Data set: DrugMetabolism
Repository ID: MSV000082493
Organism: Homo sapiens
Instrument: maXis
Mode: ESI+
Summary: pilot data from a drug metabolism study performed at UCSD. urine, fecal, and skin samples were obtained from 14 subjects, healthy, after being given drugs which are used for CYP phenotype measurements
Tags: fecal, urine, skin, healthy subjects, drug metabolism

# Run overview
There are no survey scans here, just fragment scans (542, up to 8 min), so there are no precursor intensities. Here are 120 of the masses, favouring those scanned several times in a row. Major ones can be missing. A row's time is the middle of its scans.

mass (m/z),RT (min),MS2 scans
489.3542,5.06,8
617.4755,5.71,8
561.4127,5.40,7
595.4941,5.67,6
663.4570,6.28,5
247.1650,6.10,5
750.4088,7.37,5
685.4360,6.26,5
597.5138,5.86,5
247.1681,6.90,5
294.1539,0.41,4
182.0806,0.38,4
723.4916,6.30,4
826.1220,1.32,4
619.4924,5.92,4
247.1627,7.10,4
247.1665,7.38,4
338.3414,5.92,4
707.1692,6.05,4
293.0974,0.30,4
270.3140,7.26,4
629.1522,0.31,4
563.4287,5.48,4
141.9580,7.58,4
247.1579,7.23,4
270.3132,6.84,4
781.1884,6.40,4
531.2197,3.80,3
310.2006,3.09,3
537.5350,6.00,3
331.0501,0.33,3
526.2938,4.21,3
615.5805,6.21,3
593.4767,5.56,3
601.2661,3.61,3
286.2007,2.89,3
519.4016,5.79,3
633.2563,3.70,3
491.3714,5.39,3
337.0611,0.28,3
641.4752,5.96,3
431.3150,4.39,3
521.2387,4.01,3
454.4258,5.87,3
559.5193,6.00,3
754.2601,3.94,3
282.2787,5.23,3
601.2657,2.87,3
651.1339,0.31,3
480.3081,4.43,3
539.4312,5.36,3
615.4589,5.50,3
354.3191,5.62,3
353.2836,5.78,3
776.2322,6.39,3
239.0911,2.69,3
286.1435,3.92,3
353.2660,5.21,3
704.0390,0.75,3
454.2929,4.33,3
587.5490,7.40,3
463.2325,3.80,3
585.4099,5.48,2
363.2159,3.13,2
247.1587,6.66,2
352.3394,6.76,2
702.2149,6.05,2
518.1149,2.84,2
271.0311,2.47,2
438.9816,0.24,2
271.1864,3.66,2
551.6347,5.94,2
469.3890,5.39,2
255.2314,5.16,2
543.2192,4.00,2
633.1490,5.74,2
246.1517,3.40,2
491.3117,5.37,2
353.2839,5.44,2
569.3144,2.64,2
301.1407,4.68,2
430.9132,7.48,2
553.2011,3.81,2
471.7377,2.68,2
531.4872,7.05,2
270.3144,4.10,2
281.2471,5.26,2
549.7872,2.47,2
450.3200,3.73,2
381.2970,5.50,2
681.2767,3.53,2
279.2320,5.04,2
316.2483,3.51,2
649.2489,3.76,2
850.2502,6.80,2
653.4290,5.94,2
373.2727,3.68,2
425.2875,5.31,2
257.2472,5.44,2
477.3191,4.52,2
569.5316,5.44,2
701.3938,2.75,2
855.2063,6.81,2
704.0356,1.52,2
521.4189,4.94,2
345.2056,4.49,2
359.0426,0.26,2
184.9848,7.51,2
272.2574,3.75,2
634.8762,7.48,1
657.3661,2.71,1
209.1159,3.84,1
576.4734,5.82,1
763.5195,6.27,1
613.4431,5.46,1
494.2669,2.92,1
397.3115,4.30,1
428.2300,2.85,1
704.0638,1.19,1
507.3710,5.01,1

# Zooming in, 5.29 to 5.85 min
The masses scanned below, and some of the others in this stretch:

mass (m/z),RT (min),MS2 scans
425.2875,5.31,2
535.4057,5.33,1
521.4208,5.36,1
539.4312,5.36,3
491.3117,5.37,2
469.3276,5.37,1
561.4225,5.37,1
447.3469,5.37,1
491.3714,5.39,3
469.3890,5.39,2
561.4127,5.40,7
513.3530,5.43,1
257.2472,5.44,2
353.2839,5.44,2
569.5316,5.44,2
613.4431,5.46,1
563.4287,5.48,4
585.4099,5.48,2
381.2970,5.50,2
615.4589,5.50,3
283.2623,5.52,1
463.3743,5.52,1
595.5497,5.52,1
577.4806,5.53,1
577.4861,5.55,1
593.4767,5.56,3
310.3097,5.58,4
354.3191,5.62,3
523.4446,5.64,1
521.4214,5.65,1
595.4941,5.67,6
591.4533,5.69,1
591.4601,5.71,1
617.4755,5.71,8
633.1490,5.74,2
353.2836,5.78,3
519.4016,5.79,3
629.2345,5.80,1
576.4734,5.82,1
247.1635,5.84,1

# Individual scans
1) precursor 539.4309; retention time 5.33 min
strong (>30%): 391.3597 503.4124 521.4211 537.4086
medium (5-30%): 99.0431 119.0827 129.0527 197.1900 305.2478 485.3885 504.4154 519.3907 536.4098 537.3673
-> Neutral losses: H2O to 521.4211. Ion formula probably C32H59O6+. This scan alone may not settle the call.

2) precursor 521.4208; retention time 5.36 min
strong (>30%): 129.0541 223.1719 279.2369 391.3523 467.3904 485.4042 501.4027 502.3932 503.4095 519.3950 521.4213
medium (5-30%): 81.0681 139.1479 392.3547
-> Neutral losses: H2O to 503.4095, 3 H2O to 467.3904. Ion formula probably C32H57O5+. This scan alone may not settle the call. Some main peaks are unassigned, so the spectrum may be mixed.

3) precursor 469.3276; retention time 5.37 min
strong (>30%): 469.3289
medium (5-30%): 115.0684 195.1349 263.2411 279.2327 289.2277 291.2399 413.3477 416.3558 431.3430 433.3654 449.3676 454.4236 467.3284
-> Ion formula probably C28H46NaO4+. This ion alone may not settle the call.

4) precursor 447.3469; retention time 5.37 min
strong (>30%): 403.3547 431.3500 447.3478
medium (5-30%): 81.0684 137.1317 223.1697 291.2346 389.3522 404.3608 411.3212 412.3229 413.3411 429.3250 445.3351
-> Neutral losses: 2 H2O to 411.3212, CO2 to 403.3547. Ion formula probably C28H47O4+. This scan alone may not settle the call.

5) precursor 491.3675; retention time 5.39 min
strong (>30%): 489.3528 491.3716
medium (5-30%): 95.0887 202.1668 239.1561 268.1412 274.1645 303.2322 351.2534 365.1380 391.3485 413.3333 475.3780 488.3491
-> Ion formula probably C30H51O5+. This scan alone may not settle the call.

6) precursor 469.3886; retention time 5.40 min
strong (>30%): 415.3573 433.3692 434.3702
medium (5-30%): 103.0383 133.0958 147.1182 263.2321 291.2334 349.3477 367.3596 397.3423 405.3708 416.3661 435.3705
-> Neutral losses: 2 H2O to 433.3692, 3 H2O to 415.3573, CH2O2 + H2O to 405.3708. Ion formula probably C28H53O5+.

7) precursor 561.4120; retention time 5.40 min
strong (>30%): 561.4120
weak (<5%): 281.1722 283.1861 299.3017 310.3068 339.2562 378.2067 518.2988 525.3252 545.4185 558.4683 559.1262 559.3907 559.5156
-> Ion formula probably C32H58NaO6+. This scan alone may not settle the call.

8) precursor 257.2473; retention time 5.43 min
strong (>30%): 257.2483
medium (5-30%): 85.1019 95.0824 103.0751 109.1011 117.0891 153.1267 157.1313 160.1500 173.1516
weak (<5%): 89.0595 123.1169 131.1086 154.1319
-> Likely formula C16H32O2 ([M+H]+, ion C16H33O2+). Class: Fatty Acyls.
Chance of each structure for C16H32O2 [M+H]+:
- 44% Methyl pentadecanoate, CCCCCCCCCCCCCCC(=O)OC
- 3% Palmitic acid, CCCCCCCCCCCCCCCC(=O)O
- 53% not listed

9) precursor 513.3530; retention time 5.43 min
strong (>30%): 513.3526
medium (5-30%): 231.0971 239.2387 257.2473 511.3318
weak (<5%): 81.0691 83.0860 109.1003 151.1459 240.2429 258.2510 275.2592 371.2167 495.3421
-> Neutral losses: H2O to 495.3421. Ion formula probably C32H49O5+. This scan alone may not settle the call.

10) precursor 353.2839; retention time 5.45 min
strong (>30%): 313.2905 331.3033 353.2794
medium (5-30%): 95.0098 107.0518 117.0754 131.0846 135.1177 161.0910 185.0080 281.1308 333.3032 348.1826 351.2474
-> Small ions: 135.1177 C10H15+.

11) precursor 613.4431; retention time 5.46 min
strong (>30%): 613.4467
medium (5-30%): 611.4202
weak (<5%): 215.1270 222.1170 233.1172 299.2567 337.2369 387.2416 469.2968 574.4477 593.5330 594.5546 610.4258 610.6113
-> Ion formula probably C36H62NaO6+. This ion alone may not settle the call.

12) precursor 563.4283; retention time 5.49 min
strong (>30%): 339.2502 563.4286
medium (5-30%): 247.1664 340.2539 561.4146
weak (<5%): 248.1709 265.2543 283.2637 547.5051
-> Likely formula C32H60O6 ([M+Na]+, ion C32H60NaO6+).

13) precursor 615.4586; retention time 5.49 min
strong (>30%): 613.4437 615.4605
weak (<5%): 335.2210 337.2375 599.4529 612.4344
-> Likely formula C36H64O6 ([M+Na]+, ion C36H64NaO6+).

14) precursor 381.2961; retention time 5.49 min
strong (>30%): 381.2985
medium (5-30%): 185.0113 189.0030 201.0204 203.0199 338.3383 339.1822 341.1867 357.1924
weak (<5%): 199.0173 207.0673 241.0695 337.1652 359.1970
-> Ion formula probably C21H42NaO4+. This ion alone may not settle the call.

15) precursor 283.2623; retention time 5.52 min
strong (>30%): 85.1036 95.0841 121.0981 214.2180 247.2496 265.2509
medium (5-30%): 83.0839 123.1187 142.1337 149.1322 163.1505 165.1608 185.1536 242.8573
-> Neutral losses: H2O to 265.2509. Likely the lipid FA 18:1 (C18H34O2, [M+H]+). Some main peaks are unassigned, so the spectrum may be mixed.

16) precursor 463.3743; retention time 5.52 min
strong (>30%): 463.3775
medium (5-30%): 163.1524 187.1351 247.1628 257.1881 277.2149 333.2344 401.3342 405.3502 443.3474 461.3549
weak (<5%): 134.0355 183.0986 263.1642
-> Ion formula probably C29H51O4+. This scan alone may not settle the call.

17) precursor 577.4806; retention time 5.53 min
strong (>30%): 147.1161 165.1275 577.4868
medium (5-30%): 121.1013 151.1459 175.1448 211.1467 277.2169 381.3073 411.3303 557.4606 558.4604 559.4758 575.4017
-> Ion formula probably C36H65O5+. This scan alone may not settle the call.

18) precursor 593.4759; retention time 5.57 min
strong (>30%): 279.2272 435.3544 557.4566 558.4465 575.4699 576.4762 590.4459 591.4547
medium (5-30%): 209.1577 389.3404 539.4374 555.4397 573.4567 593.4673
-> Elutes with scan 13, and the two masses fit one molecule, C36H64O6, as [M+Na]+ there and [M+H]+ here. The ion is then C36H65O6+.

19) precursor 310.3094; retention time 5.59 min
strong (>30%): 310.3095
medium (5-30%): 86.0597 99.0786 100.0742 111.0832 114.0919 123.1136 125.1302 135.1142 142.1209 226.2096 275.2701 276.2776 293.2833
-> Neutral losses: NH3 to 293.2833, H2O + NH3 to 275.2701. Likely the lipid FA 20:1 amide (C20H39NO, [M+H]+).

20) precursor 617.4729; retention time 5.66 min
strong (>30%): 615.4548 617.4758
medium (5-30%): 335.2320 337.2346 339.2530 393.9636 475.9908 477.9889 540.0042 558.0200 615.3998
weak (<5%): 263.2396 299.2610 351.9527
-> Ion formula probably C36H66NaO6+.

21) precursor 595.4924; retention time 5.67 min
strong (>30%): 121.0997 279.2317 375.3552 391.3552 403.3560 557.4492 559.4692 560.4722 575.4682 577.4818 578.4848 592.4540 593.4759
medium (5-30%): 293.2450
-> Neutral losses: H2O to 577.4818, 2 H2O to 559.4692. Ion formula probably C36H67O6+.

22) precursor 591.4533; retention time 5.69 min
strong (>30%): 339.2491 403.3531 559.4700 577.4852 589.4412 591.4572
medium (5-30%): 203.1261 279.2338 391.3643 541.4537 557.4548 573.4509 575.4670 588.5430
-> Ion formula probably C34H64NaO6+. This ion alone may not settle the call.

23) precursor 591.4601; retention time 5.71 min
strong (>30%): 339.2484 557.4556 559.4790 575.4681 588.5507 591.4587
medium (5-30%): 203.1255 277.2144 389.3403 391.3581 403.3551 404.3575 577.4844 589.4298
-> Ion formula probably C36H63O6+. This scan alone may not settle the call.

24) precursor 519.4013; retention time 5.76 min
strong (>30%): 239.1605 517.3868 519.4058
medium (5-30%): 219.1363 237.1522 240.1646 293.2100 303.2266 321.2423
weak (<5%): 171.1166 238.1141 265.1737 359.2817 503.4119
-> Ion formula probably C32H55O5+. This scan alone may not settle the call.

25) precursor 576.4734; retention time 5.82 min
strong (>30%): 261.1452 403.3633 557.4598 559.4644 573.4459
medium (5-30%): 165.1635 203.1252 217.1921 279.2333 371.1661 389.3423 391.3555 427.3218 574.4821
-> Small ions: 165.1635 C12H21+.

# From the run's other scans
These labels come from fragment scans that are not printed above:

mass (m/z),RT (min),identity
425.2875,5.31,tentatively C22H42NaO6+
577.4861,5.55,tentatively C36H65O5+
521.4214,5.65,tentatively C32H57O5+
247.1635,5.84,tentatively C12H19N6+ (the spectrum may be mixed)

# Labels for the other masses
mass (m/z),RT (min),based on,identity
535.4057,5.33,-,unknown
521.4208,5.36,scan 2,tentatively C32H57O5+ (the spectrum may be mixed)
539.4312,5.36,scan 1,tentatively C32H59O6+
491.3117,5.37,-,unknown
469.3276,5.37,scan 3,tentatively C28H46NaO4+
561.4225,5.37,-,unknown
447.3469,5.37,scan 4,tentatively C28H47O4+
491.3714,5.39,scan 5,tentatively C30H51O5+
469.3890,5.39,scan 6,tentatively C28H53O5+
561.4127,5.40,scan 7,tentatively C32H58NaO6+
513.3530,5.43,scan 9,tentatively C32H49O5+
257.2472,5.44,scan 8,probably C16H32O2 [M+H]+
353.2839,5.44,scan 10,unknown
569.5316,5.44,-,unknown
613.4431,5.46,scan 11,tentatively C36H62NaO6+
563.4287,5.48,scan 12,probably C32H60O6 [M+Na]+
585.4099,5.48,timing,probably [M+2Na-H]+ of the molecule that gives 563.4287 (C32H60O6)
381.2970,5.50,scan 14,tentatively C21H42NaO4+
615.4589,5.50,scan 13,probably C36H64O6 [M+Na]+
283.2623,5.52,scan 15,"likely FA 18:1, C18H34O2 [M+H]+ (the spectrum may be mixed)"
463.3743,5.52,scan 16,tentatively C29H51O4+
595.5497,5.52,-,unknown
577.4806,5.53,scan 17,tentatively C36H65O5+
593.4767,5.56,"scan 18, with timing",probably [M+H]+ of the molecule that gives 615.4589 (C36H64O6)
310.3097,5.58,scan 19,"likely FA 20:1 amide, C20H39NO [M+H]+"
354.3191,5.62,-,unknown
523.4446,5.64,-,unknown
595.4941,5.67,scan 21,tentatively C36H67O6+
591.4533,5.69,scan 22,tentatively C34H64NaO6+
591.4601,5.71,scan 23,tentatively C36H63O6+
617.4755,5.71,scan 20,tentatively C36H66NaO6+
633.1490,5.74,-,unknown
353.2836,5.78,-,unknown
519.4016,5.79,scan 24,tentatively C32H55O5+
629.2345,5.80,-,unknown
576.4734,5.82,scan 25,unknown

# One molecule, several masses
- At 5.48 min, 2 masses probably come from one molecule, C32H60O6: 563.4287 [M+Na]+ and 585.4099 [M+2Na-H]+.
- At 5.50 min, 2 masses probably come from one molecule, C36H64O6: 615.4589 [M+Na]+ and 593.4767 [M+H]+.